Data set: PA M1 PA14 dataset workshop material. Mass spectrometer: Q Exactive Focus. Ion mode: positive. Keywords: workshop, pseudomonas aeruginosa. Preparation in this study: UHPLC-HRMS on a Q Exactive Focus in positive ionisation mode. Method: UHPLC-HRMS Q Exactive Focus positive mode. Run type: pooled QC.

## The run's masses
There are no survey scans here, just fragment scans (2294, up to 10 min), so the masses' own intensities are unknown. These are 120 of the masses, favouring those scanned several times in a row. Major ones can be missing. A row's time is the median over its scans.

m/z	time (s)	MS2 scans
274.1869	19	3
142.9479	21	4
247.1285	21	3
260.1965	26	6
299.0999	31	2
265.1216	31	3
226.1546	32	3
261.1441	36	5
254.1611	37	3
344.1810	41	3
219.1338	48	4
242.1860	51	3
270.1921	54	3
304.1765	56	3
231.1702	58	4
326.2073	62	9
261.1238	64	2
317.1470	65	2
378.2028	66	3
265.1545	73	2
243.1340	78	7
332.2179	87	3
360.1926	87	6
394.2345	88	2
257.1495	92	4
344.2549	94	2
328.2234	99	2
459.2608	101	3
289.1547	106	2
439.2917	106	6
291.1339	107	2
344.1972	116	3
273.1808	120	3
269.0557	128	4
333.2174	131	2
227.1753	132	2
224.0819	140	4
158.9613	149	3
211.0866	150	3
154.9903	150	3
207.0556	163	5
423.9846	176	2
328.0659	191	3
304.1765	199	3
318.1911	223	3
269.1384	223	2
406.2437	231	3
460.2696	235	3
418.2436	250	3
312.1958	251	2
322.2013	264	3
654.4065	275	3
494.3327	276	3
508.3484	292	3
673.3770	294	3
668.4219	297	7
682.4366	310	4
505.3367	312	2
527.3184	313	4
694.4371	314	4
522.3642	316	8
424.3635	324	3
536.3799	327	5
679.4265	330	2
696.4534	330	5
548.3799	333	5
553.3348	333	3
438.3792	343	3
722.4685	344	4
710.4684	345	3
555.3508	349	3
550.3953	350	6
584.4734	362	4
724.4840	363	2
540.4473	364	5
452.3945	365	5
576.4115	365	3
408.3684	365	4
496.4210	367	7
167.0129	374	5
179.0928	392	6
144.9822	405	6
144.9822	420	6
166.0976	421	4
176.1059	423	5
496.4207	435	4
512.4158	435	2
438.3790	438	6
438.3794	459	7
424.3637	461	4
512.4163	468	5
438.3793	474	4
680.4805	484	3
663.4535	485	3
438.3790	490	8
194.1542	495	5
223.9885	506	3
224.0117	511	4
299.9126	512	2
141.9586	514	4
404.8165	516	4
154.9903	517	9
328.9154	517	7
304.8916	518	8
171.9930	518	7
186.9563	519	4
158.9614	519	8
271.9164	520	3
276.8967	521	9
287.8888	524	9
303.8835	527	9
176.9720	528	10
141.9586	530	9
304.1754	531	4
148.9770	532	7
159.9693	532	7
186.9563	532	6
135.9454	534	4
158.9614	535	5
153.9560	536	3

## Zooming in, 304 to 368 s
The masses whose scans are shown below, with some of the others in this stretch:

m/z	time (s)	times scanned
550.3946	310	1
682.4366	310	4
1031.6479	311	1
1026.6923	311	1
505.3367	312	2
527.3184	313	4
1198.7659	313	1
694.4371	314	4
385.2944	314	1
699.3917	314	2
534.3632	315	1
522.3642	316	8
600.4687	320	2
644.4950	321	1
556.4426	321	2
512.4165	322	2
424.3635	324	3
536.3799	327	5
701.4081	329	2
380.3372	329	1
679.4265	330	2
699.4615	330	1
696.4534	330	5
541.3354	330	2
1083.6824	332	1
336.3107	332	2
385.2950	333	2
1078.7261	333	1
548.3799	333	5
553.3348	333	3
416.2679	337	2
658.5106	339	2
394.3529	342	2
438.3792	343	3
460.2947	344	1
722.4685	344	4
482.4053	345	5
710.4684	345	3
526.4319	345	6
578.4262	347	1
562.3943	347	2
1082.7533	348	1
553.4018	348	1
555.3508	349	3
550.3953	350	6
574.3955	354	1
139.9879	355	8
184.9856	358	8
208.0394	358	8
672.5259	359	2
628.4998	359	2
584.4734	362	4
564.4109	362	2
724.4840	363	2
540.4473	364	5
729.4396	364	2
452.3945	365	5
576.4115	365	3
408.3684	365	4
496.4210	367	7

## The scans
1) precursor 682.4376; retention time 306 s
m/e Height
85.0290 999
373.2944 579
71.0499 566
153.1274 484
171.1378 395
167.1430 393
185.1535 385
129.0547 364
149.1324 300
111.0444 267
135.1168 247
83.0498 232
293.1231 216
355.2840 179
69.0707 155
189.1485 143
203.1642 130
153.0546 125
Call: Likely formula C33H60O13 ([M+NH4]+, ion C33H64NO13+). Estimated probability 1.00.
Peak assignments:
  69.0707 C5H9+
  71.0499 C4H7O+
  83.0498 C5H7O+
  85.0290 C4H5O2+
  111.0444 C6H7O2+
  129.0547 C6H9O3+
  135.1168 C10H15+
  149.1324 C11H17+
  153.0546 C8H9O3+
  153.1274 C10H17O+
  167.1430 C11H19O+
  171.1378 C10H19O2+
  185.1535 C11H21O2+
  189.1485 C10H21O3+
  203.1642 C11H23O3+
  293.1231 C12H21O8+
  355.2840 C21H39O4+
  373.2944 C21H41O5+

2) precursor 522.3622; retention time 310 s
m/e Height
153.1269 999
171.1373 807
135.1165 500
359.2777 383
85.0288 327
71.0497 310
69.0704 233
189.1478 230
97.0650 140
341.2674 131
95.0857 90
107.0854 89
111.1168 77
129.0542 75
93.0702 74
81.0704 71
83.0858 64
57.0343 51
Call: Rha-C10-C10, CCCCCCCC(CC(=O)O)OC(=O)CC(CCCCCCC)OC1OC(C)C(O)C(O)C1O or a close isomer (C26H48O9, [M+NH4]+). Estimated probability 0.94.
Candidates for C26H48O9 [M+NH4]+, with the chance of each:
  0.48 Rha-C10-C10, CCCCCCCC(CC(=O)O)OC(=O)CC(CCCCCCC)OC1OC(C)C(O)C(O)C1O
  0.07 CCCCCCCCCCCC(CC(=O)OC(CCC)CC(=O)O)OC1OC(C)C(O)C(O)C1O
  0.45 other
Peak assignments:
  57.0343 C3H5O+
  69.0704 C5H9+
  71.0497 C4H7O+
  81.0704 C6H9+
  83.0858 C6H11+
  85.0288 C4H5O2+
  93.0702 C7H9+
  95.0857 C7H11+
  97.0650 C6H9O+
  107.0854 C8H11+
  111.1168 C8H15+
  129.0542 C6H9O3+
  135.1165 C10H15+
  153.1269 C10H17O+
  171.1373 C10H19O2+
  189.1478 C10H21O3+
  341.2674 C20H37O4+

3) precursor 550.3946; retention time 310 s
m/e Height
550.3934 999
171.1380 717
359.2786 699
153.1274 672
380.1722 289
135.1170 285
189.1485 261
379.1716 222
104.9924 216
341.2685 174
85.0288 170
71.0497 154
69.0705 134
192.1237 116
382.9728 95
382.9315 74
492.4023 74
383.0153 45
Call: [M+NH4]+ of C28H52O9; a weak lead is CCCCCCCCCCCC(CC(=O)OC(CCCCC)CC(=O)O)OC1OC(C)C(O)C(O)C1O or something close to it. Estimated probability 0.52. Class: Fatty Acyls.
Peak assignments:
  69.0705 C5H9+
  71.0497 C4H7O+
  85.0288 C4H5O2+
  135.1170 C10H15+
  153.1274 C10H17O+
  171.1380 C10H19O2+
  189.1485 C10H21O3+
  192.1237 C8H18NO4+
  341.2685 C20H37O4+
  359.2786 C20H39O5+
  550.3934 C28H56NO9+ precursor

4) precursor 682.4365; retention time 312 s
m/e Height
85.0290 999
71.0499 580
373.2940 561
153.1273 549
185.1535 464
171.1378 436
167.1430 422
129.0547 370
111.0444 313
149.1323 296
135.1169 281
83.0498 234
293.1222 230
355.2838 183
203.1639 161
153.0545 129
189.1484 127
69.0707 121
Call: Likely formula C33H60O13 ([M+NH4]+, ion C33H64NO13+). Estimated probability 1.00.
Peak assignments:
  69.0707 C5H9+
  71.0499 C4H7O+
  83.0498 C5H7O+
  85.0290 C4H5O2+
  111.0444 C6H7O2+
  129.0547 C6H9O3+
  135.1169 C10H15+
  149.1323 C11H17+
  153.0545 C8H9O3+
  153.1273 C10H17O+
  167.1430 C11H19O+
  171.1378 C10H19O2+
  185.1535 C11H21O2+
  189.1484 C10H21O3+
  203.1639 C11H23O3+
  293.1222 C12H21O8+
  355.2838 C21H39O4+
  373.2940 C21H41O5+

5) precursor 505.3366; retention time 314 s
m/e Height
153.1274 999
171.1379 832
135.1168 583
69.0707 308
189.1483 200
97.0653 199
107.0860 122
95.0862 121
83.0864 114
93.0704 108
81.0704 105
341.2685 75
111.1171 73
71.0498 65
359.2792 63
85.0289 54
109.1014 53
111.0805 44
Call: Appears at about the same time as scan 2, and the two masses fit one molecule, C26H48O9, as [M+NH4]+ there and [M+H]+ here. Formula C26H48O9, ion [M+H]+. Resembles Rha-C10-C10 (CCCCCCCC(CC(=O)O)OC(=O)CC(CCCCCCC)OC1OC(C)C(O)C(O)C1O) but not peak for peak; possibly an isomer.
Peak assignments:
  81.0704 C6H9+
  83.0864 C6H11+
  85.0289 C4H5O2+
  93.0704 C7H9+
  95.0862 C7H11+
  97.0653 C6H9O+
  107.0860 C8H11+
  109.1014 C8H13+
  111.0805 C7H11O+
  111.1171 C8H15+
  135.1168 C10H15+
  153.1274 C10H17O+
  171.1379 C10H19O2+
  189.1483 C10H21O3+
  341.2685 C20H37O4+
  359.2792 C20H39O5+

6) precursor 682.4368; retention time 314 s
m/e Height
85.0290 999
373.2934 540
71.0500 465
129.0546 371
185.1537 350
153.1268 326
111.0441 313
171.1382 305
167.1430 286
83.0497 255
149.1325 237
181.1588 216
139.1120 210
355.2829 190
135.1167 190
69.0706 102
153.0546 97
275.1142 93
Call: Likely formula C33H60O13 ([M+NH4]+, ion C33H64NO13+). Estimated probability 0.98.
Peak assignments:
  69.0706 C5H9+
  71.0500 C4H7O+
  83.0497 C5H7O+
  85.0290 C4H5O2+
  111.0441 C6H7O2+
  129.0546 C6H9O3+
  135.1167 C10H15+
  139.1120 C9H15O+
  149.1325 C11H17+
  153.0546 C8H9O3+
  153.1268 C10H17O+
  167.1430 C11H19O+
  171.1382 C10H19O2+
  181.1588 C12H21O+
  185.1537 C11H21O2+
  275.1142 C12H19O7+

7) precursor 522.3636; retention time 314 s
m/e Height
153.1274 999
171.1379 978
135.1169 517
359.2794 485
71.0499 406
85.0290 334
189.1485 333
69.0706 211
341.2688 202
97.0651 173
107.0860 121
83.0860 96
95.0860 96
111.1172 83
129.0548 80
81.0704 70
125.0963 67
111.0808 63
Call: Rha-C10-C10, CCCCCCCC(CC(=O)O)OC(=O)CC(CCCCCCC)OC1OC(C)C(O)C(O)C1O or a close isomer (C26H48O9, [M+NH4]+). Estimated probability 0.94.
Candidates for C26H48O9 [M+NH4]+, with the chance of each:
  0.48 Rha-C10-C10, CCCCCCCC(CC(=O)O)OC(=O)CC(CCCCCCC)OC1OC(C)C(O)C(O)C1O
  0.07 CCCCCCCCCCCC(CC(=O)OC(CCC)CC(=O)O)OC1OC(C)C(O)C(O)C1O
  0.45 other
Peak assignments:
  69.0706 C5H9+
  71.0499 C4H7O+
  81.0704 C6H9+
  83.0860 C6H11+
  85.0290 C4H5O2+
  95.0860 C7H11+
  97.0651 C6H9O+
  107.0860 C8H11+
  111.0808 C7H11O+
  111.1172 C8H15+
  125.0963 C8H13O+
  129.0548 C6H9O3+
  135.1169 C10H15+
  153.1274 C10H17O+
  171.1379 C10H19O2+
  189.1485 C10H21O3+
  341.2688 C20H37O4+
  359.2794 C20H39O5+

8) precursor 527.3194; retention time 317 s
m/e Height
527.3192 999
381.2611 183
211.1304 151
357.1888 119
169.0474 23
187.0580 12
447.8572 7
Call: Elutes with scan 2, and together they fit one molecule, C26H48O9, as [M+NH4]+ there and [M+Na]+ here. Likely Rha-C10-C10, CCCCCCCC(CC(=O)O)OC(=O)CC(CCCCCCC)OC1OC(C)C(O)C(O)C1O or a close isomer (C26H48O9, [M+Na]+). Estimated probability 0.80.
Peak assignments:
  169.0474 C6H10NaO4+
  187.0580 C6H12NaO5+
  211.1304 C10H20NaO3+
  357.1888 C16H30NaO7+
  381.2611 C20H38NaO5+
  527.3192 C26H48NaO9+ precursor

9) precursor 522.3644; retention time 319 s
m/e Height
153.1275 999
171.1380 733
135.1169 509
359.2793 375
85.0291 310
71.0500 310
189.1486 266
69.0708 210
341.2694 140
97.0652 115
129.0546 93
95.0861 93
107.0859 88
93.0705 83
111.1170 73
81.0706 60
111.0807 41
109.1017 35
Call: Rha-C10-C10, CCCCCCCC(CC(=O)O)OC(=O)CC(CCCCCCC)OC1OC(C)C(O)C(O)C1O or a close isomer (C26H48O9, [M+NH4]+). Estimated probability 0.94. Class: Fatty Acyls.
Candidates for C26H48O9 [M+NH4]+, with the chance of each:
  0.48 Rha-C10-C10, CCCCCCCC(CC(=O)O)OC(=O)CC(CCCCCCC)OC1OC(C)C(O)C(O)C1O
  0.07 CCCCCCCCCCCC(CC(=O)OC(CCC)CC(=O)O)OC1OC(C)C(O)C(O)C1O
  0.45 other
Peak assignments:
  69.0708 C5H9+
  71.0500 C4H7O+
  81.0706 C6H9+
  85.0291 C4H5O2+
  93.0705 C7H9+
  95.0861 C7H11+
  97.0652 C6H9O+
  107.0859 C8H11+
  111.0807 C7H11O+
  111.1170 C8H15+
  129.0546 C6H9O3+
  135.1169 C10H15+
  153.1275 C10H17O+
  171.1380 C10H19O2+
  189.1486 C10H21O3+
  341.2694 C20H37O4+
  359.2793 C20H39O5+

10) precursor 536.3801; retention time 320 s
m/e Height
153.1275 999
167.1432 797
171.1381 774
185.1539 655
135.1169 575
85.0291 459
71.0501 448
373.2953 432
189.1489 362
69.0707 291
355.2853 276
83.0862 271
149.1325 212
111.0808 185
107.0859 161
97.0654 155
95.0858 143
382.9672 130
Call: Likely formula C27H50O9 ([M+NH4]+, ion C27H54NO9+). Estimated probability 1.00.
Candidates for C27H50O9 [M+NH4]+, with the chance of each:
  0.07 CCCCCCCCC(CC(=O)OC(CCCCCCC)CC(=O)O)OC1OC(C)C(O)C(O)C1O
  0.03 CCCCCCCCC(CC(=O)O)OC(=O)CC(CCCCCCC)OC1OC(C)C(O)C(O)C1O (in silico)
  0.90 other
Peak assignments:
  69.0707 C5H9+
  71.0501 C4H7O+
  83.0862 C6H11+
  85.0291 C4H5O2+
  95.0858 C7H11+
  97.0654 C6H9O+
  107.0859 C8H11+
  111.0808 C7H11O+
  135.1169 C10H15+
  149.1325 C11H17+
  153.1275 C10H17O+
  167.1432 C11H19O+
  171.1381 C10H19O2+
  185.1539 C11H21O2+
  189.1489 C10H21O3+
  355.2853 C21H39O4+
  373.2953 C21H41O5+

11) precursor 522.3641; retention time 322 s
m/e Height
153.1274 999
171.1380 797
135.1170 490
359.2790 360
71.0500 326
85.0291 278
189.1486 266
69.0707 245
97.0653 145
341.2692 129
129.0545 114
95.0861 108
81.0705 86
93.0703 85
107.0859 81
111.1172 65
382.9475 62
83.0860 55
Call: Rha-C10-C10, CCCCCCCC(CC(=O)O)OC(=O)CC(CCCCCCC)OC1OC(C)C(O)C(O)C1O or a close isomer (C26H48O9, [M+NH4]+). Estimated probability 0.94. Class: Fatty Acyls.
Candidates for C26H48O9 [M+NH4]+, with the chance of each:
  0.48 Rha-C10-C10, CCCCCCCC(CC(=O)O)OC(=O)CC(CCCCCCC)OC1OC(C)C(O)C(O)C1O
  0.07 CCCCCCCCCCCC(CC(=O)OC(CCC)CC(=O)O)OC1OC(C)C(O)C(O)C1O
  0.45 other
Peak assignments:
  69.0707 C5H9+
  71.0500 C4H7O+
  81.0705 C6H9+
  83.0860 C6H11+
  85.0291 C4H5O2+
  93.0703 C7H9+
  95.0861 C7H11+
  97.0653 C6H9O+
  107.0859 C8H11+
  111.1172 C8H15+
  129.0545 C6H9O3+
  135.1170 C10H15+
  153.1274 C10H17O+
  171.1380 C10H19O2+
  189.1486 C10H21O3+
  341.2692 C20H37O4+
  359.2790 C20H39O5+

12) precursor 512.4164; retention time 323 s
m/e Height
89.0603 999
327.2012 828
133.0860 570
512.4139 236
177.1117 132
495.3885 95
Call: Likely formula C26H54O8 ([M+NH4]+, ion C26H58NO8+). Estimated probability 0.96.
Peak assignments:
  89.0603 C4H9O2+
  133.0860 C6H13O3+
  177.1117 C8H17O4+
  327.2012 C14H31O8+
  495.3885 C26H55O8+
  512.4139 C26H58NO8+ precursor

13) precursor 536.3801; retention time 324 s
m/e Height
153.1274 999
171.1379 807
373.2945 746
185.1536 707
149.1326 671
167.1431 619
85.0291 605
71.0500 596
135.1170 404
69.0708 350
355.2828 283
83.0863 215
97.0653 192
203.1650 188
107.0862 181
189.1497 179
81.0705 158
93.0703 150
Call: Likely formula C27H50O9 ([M+NH4]+, ion C27H54NO9+). Estimated probability 1.00.
Candidates for C27H50O9 [M+NH4]+, with the chance of each:
  0.07 CCCCCCCCC(CC(=O)OC(CCCCCCC)CC(=O)O)OC1OC(C)C(O)C(O)C1O
  0.03 CCCCCCCCC(CC(=O)O)OC(=O)CC(CCCCCCC)OC1OC(C)C(O)C(O)C1O (in silico)
  0.90 other
Peak assignments:
  69.0708 C5H9+
  71.0500 C4H7O+
  81.0705 C6H9+
  83.0863 C6H11+
  85.0291 C4H5O2+
  93.0703 C7H9+
  97.0653 C6H9O+
  107.0862 C8H11+
  135.1170 C10H15+
  149.1326 C11H17+
  153.1274 C10H17O+
  167.1431 C11H19O+
  171.1379 C10H19O2+
  185.1536 C11H21O2+
  189.1497 C10H21O3+
  203.1650 C11H23O3+
  373.2945 C21H41O5+

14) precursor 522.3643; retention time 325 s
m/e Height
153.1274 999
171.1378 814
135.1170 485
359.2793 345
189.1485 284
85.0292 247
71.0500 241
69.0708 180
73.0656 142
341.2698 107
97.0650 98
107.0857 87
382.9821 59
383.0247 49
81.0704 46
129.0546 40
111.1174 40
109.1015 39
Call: Rha-C10-C10, CCCCCCCC(CC(=O)O)OC(=O)CC(CCCCCCC)OC1OC(C)C(O)C(O)C1O or a close isomer (C26H48O9, [M+NH4]+). Estimated probability 0.93.
Candidates for C26H48O9 [M+NH4]+, with the chance of each:
  0.48 Rha-C10-C10, CCCCCCCC(CC(=O)O)OC(=O)CC(CCCCCCC)OC1OC(C)C(O)C(O)C1O
  0.07 CCCCCCCCCCCC(CC(=O)OC(CCC)CC(=O)O)OC1OC(C)C(O)C(O)C1O
  0.45 other
Peak assignments:
  69.0708 C5H9+
  71.0500 C4H7O+
  73.0656 C4H9O+
  81.0704 C6H9+
  85.0292 C4H5O2+
  97.0650 C6H9O+
  107.0857 C8H11+
  111.1174 C8H15+
  129.0546 C6H9O3+
  135.1170 C10H15+
  153.1274 C10H17O+
  171.1378 C10H19O2+
  189.1485 C10H21O3+
  341.2698 C20H37O4+
  359.2793 C20H39O5+

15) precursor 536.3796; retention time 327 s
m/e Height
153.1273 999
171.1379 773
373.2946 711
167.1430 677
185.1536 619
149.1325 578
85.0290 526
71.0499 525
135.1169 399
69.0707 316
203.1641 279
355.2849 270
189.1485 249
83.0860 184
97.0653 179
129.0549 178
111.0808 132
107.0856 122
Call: Likely formula C27H50O9 ([M+NH4]+, ion C27H54NO9+). Estimated probability 1.00.
Candidates for C27H50O9 [M+NH4]+, with the chance of each:
  0.07 CCCCCCCCC(CC(=O)OC(CCCCCCC)CC(=O)O)OC1OC(C)C(O)C(O)C1O
  0.03 CCCCCCCCC(CC(=O)O)OC(=O)CC(CCCCCCC)OC1OC(C)C(O)C(O)C1O (in silico)
  0.90 other
Peak assignments:
  69.0707 C5H9+
  71.0499 C4H7O+
  83.0860 C6H11+
  85.0290 C4H5O2+
  97.0653 C6H9O+
  107.0856 C8H11+
  111.0808 C7H11O+
  129.0549 C6H9O3+
  135.1169 C10H15+
  149.1325 C11H17+
  153.1273 C10H17O+
  167.1430 C11H19O+
  171.1379 C10H19O2+
  185.1536 C11H21O2+
  189.1485 C10H21O3+
  203.1641 C11H23O3+
  355.2849 C21H39O4+
  373.2946 C21H41O5+

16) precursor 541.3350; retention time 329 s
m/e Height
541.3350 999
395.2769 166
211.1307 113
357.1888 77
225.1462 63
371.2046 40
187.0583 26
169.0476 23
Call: Comes out with scan 10, and the two masses fit one molecule, C27H50O9, as [M+NH4]+ there and [M+Na]+ here. So this ion is probably C27H50NaO9+.
Candidates for C27H50O9 [M+Na]+, with the chance of each:
  0.07 CCCCCCCCC(CC(=O)OC(CCCCCCC)CC(=O)O)OC1OC(C)C(O)C(O)C1O
  0.06 CCCCCCCCC(CC(=O)O)OC(=O)CC(CCCCCCC)OC1OC(C)C(O)C(O)C1O (in silico)
  0.87 other
Peak assignments:
  169.0476 C6H10NaO4+
  187.0583 C6H12NaO5+
  211.1307 C10H20NaO3+
  225.1462 C11H22NaO3+
  357.1888 C16H30NaO7+
  371.2046 C17H32NaO7+
  395.2769 C21H40NaO5+
  541.3350 C27H50NaO9+ precursor

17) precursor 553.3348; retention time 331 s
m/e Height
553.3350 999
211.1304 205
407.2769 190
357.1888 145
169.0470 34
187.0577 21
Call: Likely formula C28H50O9 ([M+Na]+, ion C28H50NaO9+). Estimated probability 0.99.
Candidates for C28H50O9 [M+Na]+, with the chance of each:
  0.12 CCCCCCC=CCC(CC(=O)OC(CCCCCCC)CC(=O)O)OC1OC(C)C(O)C(O)C1O
  0.11 CCCCCCCC=CC(CC(=O)O)OC(=O)CC(CCCCCCC)OC1OC(C)C(O)C(O)C1O (in silico)
  0.77 other
Peak assignments:
  169.0470 C6H10NaO4+
  187.0577 C6H12NaO5+
  211.1304 C10H20NaO3+
  357.1888 C16H30NaO7+
  407.2769 C22H40NaO5+
  553.3350 C28H50NaO9+ precursor

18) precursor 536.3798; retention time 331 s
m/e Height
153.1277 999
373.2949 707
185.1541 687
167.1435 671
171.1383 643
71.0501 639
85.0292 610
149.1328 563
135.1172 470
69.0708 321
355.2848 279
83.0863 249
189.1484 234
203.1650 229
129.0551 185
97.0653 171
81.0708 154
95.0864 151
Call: Likely formula C27H50O9 ([M+NH4]+, ion C27H54NO9+). Estimated probability 1.00.
Candidates for C27H50O9 [M+NH4]+, with the chance of each:
  0.07 CCCCCCCCC(CC(=O)OC(CCCCCCC)CC(=O)O)OC1OC(C)C(O)C(O)C1O
  0.03 CCCCCCCCC(CC(=O)O)OC(=O)CC(CCCCCCC)OC1OC(C)C(O)C(O)C1O (in silico)
  0.90 other
Peak assignments:
  69.0708 C5H9+
  71.0501 C4H7O+
  81.0708 C6H9+
  83.0863 C6H11+
  85.0292 C4H5O2+
  95.0864 C7H11+
  97.0653 C6H9O+
  129.0551 C6H9O3+
  135.1172 C10H15+
  149.1328 C11H17+
  153.1277 C10H17O+
  167.1435 C11H19O+
  171.1383 C10H19O2+
  185.1541 C11H21O2+
  189.1484 C10H21O3+
  203.1650 C11H23O3+
  355.2848 C21H39O4+
  373.2949 C21H41O5+

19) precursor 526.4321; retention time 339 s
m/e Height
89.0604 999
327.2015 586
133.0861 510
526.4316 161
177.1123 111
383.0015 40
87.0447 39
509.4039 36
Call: Likely formula C27H56O8 ([M+NH4]+, ion C27H60NO8+). Estimated probability 0.98.
Candidates for C27H56O8 [M+NH4]+, with the chance of each:
  0.19 CCCCCCCCCCCCCOCCOCCOCCOCCOCCOCCOCCO
  0.10 CCCCCCCCCCCC(C)OCCOCCOCCOCCOCCOCCOCCO (in silico)
  0.71 other
Peak assignments:
  327.2015 C14H31O8+
  526.4316 C27H60NO8+ precursor

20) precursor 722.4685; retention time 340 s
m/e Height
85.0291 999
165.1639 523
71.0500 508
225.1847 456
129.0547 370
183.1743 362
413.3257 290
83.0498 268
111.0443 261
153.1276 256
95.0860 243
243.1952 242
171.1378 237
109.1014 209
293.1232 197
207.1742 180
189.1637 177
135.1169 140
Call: Likely formula C36H64O13 ([M+NH4]+, ion C36H68NO13+). Estimated probability 1.00.
Peak assignments:
  71.0500 C4H7O+
  83.0498 C5H7O+
  85.0291 C4H5O2+
  95.0860 C7H11+
  109.1014 C8H13+
  111.0443 C6H7O2+
  129.0547 C6H9O3+
  135.1169 C10H15+
  153.1276 C10H17O+
  165.1639 C12H21+
  171.1378 C10H19O2+
  183.1743 C12H23O+
  189.1637 C14H21+
  207.1742 C14H23O+
  225.1847 C14H25O2+
  243.1952 C14H27O3+
  293.1232 C12H21O8+
  413.3257 C24H45O5+

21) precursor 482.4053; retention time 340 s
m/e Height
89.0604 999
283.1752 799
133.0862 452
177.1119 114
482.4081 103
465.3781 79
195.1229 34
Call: Likely formula C25H52O7 ([M+NH4]+, ion C25H56NO7+). Estimated probability 0.93. Class: Organooxygen compounds.
Candidates for C25H52O7 [M+NH4]+, with the chance of each:
  0.28 CCCCCCCCCCCCCOCCOCCOCCOCCOCCOCCO
  0.06 CCCCCCCCCCCC(C)OCCOCCOCCOCCOCCOCCO (in silico)
  0.66 other
Peak assignments:
  283.1752 C12H27O7+
  465.3781 C25H53O7+
  482.4081 C25H56NO7+ precursor

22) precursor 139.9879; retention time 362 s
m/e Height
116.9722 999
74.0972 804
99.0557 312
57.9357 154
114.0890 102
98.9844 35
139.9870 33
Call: Unassigned.

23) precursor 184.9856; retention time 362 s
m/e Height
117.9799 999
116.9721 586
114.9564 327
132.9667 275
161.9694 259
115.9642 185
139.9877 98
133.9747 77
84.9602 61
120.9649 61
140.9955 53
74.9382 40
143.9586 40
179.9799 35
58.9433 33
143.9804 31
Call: Reads as inorganic or metal-containing ion. Estimated probability 0.80.

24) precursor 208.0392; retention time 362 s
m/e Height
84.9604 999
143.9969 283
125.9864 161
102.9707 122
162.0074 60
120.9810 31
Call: Likely calcium adduct ion: CaC7H10N3O2+. Estimated probability 0.80.

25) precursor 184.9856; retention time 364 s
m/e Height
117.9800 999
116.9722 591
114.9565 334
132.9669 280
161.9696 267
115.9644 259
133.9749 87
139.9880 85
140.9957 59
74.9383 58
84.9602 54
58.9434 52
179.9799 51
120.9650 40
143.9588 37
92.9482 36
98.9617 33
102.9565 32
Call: Reads as inorganic or metal-containing ion. Estimated probability 0.80.

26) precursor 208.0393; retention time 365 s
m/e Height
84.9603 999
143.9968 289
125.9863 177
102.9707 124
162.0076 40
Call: Likely calcium adduct ion: CaC7H10N3O2+. Estimated probability 0.80.

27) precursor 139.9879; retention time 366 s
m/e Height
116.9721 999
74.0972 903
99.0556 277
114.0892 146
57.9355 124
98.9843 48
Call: No annotation.

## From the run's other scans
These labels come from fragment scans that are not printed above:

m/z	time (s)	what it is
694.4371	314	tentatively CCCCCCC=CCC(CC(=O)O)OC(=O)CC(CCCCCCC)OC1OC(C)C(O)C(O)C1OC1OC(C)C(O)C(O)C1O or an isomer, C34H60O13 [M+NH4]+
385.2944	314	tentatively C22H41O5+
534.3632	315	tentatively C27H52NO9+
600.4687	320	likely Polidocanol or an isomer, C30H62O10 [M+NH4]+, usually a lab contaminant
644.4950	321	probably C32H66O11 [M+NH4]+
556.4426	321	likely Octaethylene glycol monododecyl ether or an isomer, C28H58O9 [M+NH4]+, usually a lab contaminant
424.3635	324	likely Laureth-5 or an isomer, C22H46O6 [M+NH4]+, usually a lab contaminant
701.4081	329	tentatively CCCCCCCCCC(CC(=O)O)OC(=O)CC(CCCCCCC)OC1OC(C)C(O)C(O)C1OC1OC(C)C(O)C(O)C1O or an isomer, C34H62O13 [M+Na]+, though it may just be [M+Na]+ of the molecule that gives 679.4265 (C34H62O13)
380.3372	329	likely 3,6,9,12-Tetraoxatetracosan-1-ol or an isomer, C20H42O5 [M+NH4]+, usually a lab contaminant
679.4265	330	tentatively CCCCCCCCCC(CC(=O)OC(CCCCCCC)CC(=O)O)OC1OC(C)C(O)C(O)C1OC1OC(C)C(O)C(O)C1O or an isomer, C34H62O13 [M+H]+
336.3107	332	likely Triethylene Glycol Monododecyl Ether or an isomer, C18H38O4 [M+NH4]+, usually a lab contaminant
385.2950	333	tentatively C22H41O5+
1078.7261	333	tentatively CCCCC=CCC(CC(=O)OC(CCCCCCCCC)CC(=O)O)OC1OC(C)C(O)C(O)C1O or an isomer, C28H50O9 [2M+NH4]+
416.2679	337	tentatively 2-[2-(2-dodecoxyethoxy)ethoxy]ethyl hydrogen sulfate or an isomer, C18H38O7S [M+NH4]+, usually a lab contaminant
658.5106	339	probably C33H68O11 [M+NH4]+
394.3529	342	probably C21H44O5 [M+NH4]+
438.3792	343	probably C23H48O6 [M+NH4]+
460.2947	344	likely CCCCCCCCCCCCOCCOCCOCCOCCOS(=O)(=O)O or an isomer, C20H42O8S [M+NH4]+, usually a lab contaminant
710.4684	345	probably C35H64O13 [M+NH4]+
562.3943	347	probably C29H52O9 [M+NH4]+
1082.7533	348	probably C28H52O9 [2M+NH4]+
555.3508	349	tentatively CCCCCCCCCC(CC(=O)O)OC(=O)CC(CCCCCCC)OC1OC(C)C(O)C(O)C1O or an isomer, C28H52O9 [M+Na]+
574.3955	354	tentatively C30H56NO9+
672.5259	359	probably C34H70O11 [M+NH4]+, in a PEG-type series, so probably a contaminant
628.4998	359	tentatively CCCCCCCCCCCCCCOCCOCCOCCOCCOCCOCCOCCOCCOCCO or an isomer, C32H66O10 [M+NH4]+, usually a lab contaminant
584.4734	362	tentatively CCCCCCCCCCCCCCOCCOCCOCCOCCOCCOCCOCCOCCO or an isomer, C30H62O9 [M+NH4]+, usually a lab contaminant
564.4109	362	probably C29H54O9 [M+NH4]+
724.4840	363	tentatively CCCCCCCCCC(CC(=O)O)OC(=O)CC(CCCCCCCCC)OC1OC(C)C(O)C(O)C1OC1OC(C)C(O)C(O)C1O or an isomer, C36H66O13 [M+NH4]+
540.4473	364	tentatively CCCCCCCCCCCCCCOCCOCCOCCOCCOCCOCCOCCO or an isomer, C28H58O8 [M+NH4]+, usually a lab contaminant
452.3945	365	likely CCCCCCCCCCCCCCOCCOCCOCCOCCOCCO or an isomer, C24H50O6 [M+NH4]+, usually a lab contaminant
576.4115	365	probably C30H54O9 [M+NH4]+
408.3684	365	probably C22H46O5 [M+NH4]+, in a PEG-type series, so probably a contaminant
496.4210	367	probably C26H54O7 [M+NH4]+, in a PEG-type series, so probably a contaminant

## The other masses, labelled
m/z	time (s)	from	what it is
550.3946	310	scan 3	tentatively CCCCCCCCCCCC(CC(=O)OC(CCCCC)CC(=O)O)OC1OC(C)C(O)C(O)C1O or an isomer, C28H52O9 [M+NH4]+
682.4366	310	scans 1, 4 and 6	probably C33H60O13 [M+NH4]+
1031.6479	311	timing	probably [2M+Na]+ of the molecule that gives 522.3642 (Rha-C10-C10 or an isomer)
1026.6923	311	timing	probably [2M+NH4]+ of the molecule that gives 522.3642 (Rha-C10-C10 or an isomer)
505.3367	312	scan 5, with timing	probably [M+H]+ of the molecule that gives 522.3642 (Rha-C10-C10 or an isomer)
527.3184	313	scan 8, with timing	probably [M+Na]+ of the molecule that gives 522.3642 (Rha-C10-C10 or an isomer)
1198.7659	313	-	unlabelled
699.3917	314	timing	probably [M+Na]+ of the molecule that gives 694.4371 (C34H60O13)
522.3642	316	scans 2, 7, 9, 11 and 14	Rha-C10-C10 or an isomer, C26H48O9 [M+NH4]+
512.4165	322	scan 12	probably C26H54O8 [M+NH4]+
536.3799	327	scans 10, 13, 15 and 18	probably C27H50O9 [M+NH4]+
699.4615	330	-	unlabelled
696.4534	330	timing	probably [M+NH4]+ of the molecule that gives 679.4265 (C34H62O13)
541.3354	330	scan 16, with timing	probably [M+Na]+ of the molecule that gives 536.3799 (C27H50O9)
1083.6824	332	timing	probably [2M+Na]+ of the molecule that gives 1078.7261 (C28H50O9)
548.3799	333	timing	probably [M+NH4]+ of the molecule that gives 1078.7261 (C28H50O9)
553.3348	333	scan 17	probably C28H50O9 [M+Na]+
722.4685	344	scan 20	probably C36H64O13 [M+NH4]+
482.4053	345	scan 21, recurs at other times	probably C25H52O7 [M+NH4]+ (perhaps background, or a peak's tail)
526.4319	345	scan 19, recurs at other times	probably C27H56O8 [M+NH4]+ (perhaps background, or a peak's tail)
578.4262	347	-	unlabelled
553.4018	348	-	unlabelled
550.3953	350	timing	probably [M+NH4]+ of the molecule that gives 555.3508 (C28H52O9)
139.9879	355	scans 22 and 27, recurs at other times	unlabelled (perhaps background, or a peak's tail)
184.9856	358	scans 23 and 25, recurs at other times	probably an inorganic or metal-containing ion (perhaps background, or a peak's tail)
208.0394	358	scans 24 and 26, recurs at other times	probably a calcium adduct ion (perhaps background, or a peak's tail)
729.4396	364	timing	probably [M+Na]+ of the molecule that gives 724.4840 (C36H66O13)

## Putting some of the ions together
- At 314 s, 2 masses probably come from one molecule, tentatively CCCCCCC=CCC(CC(=O)O)OC(=O)CC(CCCCCCC)OC1OC(C)C(O)C(O)C1OC1OC(C)C(O)C(O)C1O or an isomer (C34H60O13): 694.4371 [M+NH4]+ and 699.3917 [M+Na]+.
- At 316 s, 5 masses probably come from one molecule, Rha-C10-C10 or an isomer (C26H48O9): 522.3642 [M+NH4]+, 505.3367 [M+H]+, 527.3184 [M+Na]+, 1031.6479 [2M+Na]+ and 1026.6923 [2M+NH4]+.
- At 327 s, 2 masses probably come from one molecule, C27H50O9: 536.3799 [M+NH4]+ and 541.3354 [M+Na]+.
- At 330 s, 2 masses probably come from one molecule, tentatively CCCCCCCCCC(CC(=O)OC(CCCCCCC)CC(=O)O)OC1OC(C)C(O)C(O)C1OC1OC(C)C(O)C(O)C1O or an isomer (C34H62O13): 679.4265 [M+H]+ and 696.4534 [M+NH4]+.
- At 333 s, 3 masses probably come from one molecule, tentatively CCCCC=CCC(CC(=O)OC(CCCCCCCCC)CC(=O)O)OC1OC(C)C(O)C(O)C1O or an isomer (C28H50O9): 1078.7261 [2M+NH4]+, 548.3799 [M+NH4]+ and 1083.6824 [2M+Na]+.
- At 349 s, 2 masses probably come from one molecule, tentatively CCCCCCCCCC(CC(=O)O)OC(=O)CC(CCCCCCC)OC1OC(C)C(O)C(O)C1O or an isomer (C28H52O9): 555.3508 [M+Na]+ and 550.3953 [M+NH4]+.
- At 363 s, 2 masses probably come from one molecule, tentatively CCCCCCCCCC(CC(=O)O)OC(=O)CC(CCCCCCCCC)OC1OC(C)C(O)C(O)C1OC1OC(C)C(O)C(O)C1O or an isomer (C36H66O13): 724.4840 [M+NH4]+ and 729.4396 [M+Na]+.